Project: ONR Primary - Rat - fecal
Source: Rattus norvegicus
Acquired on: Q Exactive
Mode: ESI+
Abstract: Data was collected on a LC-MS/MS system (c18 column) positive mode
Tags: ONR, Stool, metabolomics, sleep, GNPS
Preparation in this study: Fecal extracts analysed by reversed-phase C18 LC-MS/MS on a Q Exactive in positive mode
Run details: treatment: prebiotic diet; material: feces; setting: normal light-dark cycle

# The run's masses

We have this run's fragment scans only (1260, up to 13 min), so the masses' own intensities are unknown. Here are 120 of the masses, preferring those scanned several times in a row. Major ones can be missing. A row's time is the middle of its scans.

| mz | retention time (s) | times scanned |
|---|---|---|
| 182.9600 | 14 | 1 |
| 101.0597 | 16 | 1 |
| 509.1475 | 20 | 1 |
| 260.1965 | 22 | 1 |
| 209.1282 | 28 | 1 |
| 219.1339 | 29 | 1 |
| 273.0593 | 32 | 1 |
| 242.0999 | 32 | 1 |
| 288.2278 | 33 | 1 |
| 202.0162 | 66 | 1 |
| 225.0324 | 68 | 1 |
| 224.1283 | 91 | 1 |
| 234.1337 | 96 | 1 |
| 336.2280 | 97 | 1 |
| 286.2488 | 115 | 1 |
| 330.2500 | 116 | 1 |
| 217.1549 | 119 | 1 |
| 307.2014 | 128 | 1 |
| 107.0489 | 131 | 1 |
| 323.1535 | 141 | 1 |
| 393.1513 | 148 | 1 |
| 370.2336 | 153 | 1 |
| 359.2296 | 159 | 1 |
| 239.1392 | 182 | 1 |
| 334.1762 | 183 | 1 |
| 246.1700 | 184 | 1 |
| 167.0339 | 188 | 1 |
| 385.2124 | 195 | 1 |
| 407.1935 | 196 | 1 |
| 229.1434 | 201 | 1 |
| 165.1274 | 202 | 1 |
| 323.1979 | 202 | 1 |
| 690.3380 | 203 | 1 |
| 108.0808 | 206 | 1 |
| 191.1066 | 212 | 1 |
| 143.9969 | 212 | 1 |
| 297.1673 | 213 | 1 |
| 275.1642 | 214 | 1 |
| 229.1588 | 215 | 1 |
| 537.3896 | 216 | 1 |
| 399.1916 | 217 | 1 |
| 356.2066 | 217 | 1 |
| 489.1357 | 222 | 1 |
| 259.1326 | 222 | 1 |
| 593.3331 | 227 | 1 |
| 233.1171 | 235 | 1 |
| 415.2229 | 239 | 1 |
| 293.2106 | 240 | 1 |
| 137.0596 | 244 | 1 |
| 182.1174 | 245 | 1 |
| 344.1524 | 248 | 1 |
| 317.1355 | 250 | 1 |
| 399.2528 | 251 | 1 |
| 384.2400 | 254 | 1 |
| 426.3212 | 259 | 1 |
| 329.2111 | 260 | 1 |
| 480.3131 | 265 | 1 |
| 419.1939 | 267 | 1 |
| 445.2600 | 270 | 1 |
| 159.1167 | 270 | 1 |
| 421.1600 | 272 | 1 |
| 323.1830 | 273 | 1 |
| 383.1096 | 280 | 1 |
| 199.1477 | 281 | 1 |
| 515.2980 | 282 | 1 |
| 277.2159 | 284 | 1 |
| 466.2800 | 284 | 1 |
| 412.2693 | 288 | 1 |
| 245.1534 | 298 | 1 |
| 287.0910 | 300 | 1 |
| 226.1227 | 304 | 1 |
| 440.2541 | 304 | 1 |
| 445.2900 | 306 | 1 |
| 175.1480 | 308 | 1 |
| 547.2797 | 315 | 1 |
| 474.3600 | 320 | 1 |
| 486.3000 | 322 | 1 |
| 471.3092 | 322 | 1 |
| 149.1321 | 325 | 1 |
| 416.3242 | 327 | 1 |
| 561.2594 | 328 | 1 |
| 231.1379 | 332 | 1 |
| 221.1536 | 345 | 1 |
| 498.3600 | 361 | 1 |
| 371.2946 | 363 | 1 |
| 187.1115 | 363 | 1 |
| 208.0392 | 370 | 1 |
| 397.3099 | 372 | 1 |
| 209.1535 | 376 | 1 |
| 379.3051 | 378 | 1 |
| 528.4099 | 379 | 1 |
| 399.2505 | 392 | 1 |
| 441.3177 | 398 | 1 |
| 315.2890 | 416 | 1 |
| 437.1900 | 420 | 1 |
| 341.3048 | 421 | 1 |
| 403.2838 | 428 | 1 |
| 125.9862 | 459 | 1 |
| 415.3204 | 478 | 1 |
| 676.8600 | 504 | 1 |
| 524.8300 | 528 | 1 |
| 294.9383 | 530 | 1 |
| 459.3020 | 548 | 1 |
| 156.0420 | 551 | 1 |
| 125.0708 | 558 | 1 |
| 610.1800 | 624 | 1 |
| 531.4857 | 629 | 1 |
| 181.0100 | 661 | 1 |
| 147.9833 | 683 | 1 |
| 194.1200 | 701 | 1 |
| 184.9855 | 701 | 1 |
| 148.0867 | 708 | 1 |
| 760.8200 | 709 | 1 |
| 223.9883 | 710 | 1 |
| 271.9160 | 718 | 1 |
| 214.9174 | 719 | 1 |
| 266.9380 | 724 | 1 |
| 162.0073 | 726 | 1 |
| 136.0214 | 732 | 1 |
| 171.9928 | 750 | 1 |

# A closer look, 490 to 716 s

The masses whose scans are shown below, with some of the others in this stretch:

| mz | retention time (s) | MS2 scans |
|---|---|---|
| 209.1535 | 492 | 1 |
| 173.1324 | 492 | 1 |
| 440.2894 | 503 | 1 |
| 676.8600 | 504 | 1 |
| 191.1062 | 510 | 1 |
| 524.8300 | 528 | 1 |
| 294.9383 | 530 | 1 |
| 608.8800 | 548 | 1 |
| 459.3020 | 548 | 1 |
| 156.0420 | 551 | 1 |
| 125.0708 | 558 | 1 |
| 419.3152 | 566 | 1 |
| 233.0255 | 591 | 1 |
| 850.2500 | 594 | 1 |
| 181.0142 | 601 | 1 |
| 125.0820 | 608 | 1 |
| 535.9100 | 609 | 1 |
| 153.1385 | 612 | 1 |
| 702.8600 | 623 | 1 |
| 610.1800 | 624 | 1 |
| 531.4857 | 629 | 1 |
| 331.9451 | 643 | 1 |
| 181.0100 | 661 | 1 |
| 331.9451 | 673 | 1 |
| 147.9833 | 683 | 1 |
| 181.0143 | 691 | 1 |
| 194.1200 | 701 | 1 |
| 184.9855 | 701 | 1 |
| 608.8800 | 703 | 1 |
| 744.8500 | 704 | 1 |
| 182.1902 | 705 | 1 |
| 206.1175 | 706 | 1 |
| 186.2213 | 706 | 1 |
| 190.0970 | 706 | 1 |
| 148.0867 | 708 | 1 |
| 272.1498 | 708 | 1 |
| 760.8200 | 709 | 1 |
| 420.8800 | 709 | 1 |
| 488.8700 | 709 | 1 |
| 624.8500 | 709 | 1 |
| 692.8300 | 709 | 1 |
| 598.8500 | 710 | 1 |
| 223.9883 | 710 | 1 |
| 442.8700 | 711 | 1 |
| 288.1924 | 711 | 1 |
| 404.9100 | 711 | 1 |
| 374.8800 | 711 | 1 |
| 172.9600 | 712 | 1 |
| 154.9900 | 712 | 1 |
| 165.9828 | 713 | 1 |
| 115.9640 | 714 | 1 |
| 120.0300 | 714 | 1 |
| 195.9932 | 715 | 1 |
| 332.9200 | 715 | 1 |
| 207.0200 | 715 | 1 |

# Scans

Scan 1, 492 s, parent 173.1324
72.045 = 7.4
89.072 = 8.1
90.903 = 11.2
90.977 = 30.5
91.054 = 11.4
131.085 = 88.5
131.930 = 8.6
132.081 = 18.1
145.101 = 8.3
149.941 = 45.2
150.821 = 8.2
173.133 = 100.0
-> Ion formula C13H17+; adduct and structure open. This scan alone may not settle the call.

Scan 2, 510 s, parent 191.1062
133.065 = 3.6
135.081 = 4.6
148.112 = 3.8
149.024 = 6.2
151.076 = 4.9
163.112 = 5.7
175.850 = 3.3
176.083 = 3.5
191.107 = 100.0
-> Best ion formula, uncertain: C12H15O2+. Estimated probability 0.76.
Fragment ions: m/z 133.065 C9H9O+ (C3H6O lost) | m/z 135.081 C9H11O+ (C3H4O lost) | m/z 151.076 C9H11O2+ (C3H4 lost) | m/z 163.112 C11H15O+ (CO lost) | m/z 176.083 C11H12O2+• | m/z 191.107 C12H15O2+ (precursor)

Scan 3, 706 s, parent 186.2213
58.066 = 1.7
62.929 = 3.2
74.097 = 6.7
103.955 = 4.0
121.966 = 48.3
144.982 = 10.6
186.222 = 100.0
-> Best ion formula, uncertain: C12H28N+.

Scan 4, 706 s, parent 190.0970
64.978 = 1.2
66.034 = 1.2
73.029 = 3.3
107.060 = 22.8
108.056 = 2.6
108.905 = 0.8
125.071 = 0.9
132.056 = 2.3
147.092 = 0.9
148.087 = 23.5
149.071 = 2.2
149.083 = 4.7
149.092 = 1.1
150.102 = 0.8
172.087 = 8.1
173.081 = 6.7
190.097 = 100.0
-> C10H12N3O+; most likely C10H11N3O as [M+H]+. No structure assigned. Estimated probability 0.76.
Ranked candidates for C10H11N3O [M+H]+: Cc1cc(C)n2c(=O)cc(C)nc2n1 (in silico) (0.10) | other (0.90)
Fragment ions: m/z 66.034 C4H4N+ | m/z 107.060 C6H7N2+ (C4H5NO lost) | m/z 108.056 C5H6N3+ (C5H6O lost) | m/z 132.056 C7H6N3+ (C3H6O lost) | m/z 148.087 C8H10N3+ (C2H2O lost) | m/z 149.071 C8H9N2O+ (C2H3N lost) | m/z 172.087 C10H10N3+ (H2O lost) | m/z 190.097 C10H12N3O+ (precursor)

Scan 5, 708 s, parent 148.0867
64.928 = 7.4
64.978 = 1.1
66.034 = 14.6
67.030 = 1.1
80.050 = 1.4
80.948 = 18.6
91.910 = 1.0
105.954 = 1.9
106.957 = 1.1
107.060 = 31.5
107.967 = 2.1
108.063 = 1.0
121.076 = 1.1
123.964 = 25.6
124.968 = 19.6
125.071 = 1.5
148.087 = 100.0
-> Best ion formula, uncertain: C8H10N3+. Possibly formed in the source.

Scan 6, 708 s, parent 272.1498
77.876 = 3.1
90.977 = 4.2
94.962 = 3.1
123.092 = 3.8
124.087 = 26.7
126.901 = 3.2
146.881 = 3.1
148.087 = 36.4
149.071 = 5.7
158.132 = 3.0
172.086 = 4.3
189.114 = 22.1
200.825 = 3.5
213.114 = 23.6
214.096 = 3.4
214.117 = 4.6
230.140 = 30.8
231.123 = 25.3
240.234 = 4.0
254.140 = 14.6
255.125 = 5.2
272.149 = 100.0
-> Losses from the precursor: H2O to 254.140, C2H2O to 230.140. By mass alone: 148.087 C8H10N3+, 124.087 C6H10N3+, 123.092 C7H11N2+. Formula candidates: C14H18N5O+, score 0.12.

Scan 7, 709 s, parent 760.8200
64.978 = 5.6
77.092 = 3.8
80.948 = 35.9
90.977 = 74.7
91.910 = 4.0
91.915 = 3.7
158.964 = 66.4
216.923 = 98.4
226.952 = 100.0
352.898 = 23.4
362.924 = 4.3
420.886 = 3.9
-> Probably not a sample metabolite as such: salt cluster ion, C10H10O20ClNa12+. Estimated probability 0.74.

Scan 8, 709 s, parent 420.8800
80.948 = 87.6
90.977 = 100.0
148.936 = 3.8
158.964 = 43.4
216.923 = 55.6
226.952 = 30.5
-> Reads as inorganic or metal-containing ion. Estimated probability 0.80.

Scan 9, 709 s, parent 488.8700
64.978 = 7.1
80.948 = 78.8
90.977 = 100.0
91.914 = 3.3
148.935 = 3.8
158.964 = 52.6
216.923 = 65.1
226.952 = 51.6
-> Reads as inorganic or metal-containing ion. Estimated probability 0.80.

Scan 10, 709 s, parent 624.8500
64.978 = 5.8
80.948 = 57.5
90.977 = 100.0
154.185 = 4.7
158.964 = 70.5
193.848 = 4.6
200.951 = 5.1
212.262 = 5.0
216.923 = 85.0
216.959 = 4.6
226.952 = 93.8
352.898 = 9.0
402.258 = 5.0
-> Reads as inorganic or metal-containing ion. Estimated probability 0.80.

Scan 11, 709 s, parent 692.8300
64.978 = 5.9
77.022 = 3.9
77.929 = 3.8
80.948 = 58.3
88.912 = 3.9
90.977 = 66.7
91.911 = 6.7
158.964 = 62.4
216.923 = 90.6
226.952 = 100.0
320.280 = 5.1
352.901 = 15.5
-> Reads as inorganic or metal-containing ion. Estimated probability 0.80.

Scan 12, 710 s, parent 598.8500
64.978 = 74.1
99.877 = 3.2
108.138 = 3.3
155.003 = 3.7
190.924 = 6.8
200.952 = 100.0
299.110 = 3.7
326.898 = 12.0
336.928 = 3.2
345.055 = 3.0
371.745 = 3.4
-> Reads as inorganic or metal-containing ion. Estimated probability 0.80.

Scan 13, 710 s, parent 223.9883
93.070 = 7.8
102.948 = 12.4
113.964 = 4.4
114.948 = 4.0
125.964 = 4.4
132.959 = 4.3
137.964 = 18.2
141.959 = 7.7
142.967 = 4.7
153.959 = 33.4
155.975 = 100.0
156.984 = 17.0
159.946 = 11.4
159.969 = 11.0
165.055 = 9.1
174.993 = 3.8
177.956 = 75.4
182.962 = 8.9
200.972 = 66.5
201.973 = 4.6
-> Reads as inorganic or metal-containing ion. Estimated probability 0.80.

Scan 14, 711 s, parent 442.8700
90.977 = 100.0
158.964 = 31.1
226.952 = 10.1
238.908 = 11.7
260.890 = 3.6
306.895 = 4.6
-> Reads as inorganic or metal-containing ion. Estimated probability 0.80.

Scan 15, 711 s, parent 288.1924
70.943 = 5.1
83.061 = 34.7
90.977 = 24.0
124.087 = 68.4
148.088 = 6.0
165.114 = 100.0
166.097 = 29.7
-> By mass alone: 165.114 C8H13N4+, 124.087 C6H10N3+, 83.061 C4H7N2+.

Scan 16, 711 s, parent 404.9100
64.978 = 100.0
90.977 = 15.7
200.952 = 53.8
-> Reads as inorganic or metal-containing ion. Estimated probability 0.80.

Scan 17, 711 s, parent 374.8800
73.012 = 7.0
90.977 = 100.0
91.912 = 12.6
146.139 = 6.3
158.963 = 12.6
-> Reads as inorganic or metal-containing ion. This scan alone may not settle the call. Estimated probability 0.78.

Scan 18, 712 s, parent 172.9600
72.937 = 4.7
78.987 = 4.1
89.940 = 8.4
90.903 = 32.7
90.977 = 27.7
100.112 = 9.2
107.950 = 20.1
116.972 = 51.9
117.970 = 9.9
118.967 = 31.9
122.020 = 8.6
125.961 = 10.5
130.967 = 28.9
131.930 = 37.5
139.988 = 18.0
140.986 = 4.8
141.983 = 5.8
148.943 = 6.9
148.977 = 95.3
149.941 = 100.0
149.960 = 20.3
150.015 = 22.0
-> Reads as inorganic or metal-containing ion. Estimated probability 0.80.

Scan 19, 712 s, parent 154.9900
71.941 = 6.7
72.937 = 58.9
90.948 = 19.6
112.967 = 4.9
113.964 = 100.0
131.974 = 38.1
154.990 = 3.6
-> Reads as inorganic or metal-containing ion. Estimated probability 0.80.

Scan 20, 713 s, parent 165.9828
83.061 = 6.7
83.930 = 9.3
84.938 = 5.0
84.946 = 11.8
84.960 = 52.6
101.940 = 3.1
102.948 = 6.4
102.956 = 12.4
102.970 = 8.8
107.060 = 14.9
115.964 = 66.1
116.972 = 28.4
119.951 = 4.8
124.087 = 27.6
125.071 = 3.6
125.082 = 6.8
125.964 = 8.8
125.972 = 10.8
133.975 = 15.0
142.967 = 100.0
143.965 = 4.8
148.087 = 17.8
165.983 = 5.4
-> Reads as inorganic or metal-containing ion. Estimated probability 0.80.

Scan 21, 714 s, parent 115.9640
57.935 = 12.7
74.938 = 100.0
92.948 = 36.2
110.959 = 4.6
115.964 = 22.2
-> Reads as inorganic or metal-containing ion. Estimated probability 0.80.

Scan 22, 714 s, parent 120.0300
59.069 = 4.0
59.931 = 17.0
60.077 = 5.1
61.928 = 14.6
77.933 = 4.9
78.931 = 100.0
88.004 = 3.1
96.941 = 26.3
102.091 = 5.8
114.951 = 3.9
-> Reads as inorganic or metal-containing ion. Estimated probability 0.80.

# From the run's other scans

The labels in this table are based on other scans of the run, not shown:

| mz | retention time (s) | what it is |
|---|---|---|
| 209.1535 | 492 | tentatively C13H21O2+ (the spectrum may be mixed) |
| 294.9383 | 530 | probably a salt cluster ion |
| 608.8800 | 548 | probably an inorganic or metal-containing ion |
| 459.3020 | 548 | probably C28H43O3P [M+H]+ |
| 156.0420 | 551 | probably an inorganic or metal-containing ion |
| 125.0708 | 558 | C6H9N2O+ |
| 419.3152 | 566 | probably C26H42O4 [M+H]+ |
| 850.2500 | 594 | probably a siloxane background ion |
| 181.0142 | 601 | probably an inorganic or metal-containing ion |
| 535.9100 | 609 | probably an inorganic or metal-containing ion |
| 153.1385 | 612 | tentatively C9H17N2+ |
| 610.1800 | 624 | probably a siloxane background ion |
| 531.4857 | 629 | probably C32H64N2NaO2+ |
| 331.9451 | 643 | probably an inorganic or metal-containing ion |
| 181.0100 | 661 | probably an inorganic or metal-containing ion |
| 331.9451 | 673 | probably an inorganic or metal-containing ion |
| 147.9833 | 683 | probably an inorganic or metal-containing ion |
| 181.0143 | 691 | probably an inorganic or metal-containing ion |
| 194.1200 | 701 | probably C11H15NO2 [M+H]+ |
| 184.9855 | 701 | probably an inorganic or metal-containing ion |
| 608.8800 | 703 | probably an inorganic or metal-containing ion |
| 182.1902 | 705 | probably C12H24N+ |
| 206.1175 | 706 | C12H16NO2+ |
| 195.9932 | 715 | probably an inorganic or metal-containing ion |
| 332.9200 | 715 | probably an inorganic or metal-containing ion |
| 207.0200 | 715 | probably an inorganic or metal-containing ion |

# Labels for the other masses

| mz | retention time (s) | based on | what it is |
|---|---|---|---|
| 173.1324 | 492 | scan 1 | probably C13H17+ |
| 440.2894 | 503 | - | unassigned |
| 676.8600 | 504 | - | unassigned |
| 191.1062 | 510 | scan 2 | tentatively C12H15O2+ |
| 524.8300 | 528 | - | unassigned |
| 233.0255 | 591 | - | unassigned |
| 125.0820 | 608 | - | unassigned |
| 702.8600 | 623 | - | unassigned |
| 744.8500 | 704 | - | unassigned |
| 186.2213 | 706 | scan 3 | tentatively C12H28N+ |
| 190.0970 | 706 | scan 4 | probably C10H11N3O [M+H]+ |
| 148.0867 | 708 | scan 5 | tentatively C8H10N3+ |
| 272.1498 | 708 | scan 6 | unassigned |
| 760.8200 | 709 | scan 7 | probably a salt cluster ion |
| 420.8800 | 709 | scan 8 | probably an inorganic or metal-containing ion |
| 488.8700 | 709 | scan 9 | probably an inorganic or metal-containing ion |
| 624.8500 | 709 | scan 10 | probably an inorganic or metal-containing ion |
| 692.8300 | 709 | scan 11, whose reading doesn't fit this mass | unassigned |
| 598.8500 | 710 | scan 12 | probably an inorganic or metal-containing ion |
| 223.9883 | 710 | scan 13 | probably an inorganic or metal-containing ion |
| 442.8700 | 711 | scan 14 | probably an inorganic or metal-containing ion |
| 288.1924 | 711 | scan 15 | unassigned |
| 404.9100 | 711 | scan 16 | probably an inorganic or metal-containing ion |
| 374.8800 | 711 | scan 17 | probably an inorganic or metal-containing ion |
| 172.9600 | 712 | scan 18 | probably an inorganic or metal-containing ion |
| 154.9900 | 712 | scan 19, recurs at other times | probably an inorganic or metal-containing ion (perhaps background, or a peak's tail) |
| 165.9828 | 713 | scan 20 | probably an inorganic or metal-containing ion |
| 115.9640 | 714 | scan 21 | probably an inorganic or metal-containing ion |
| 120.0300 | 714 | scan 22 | probably an inorganic or metal-containing ion |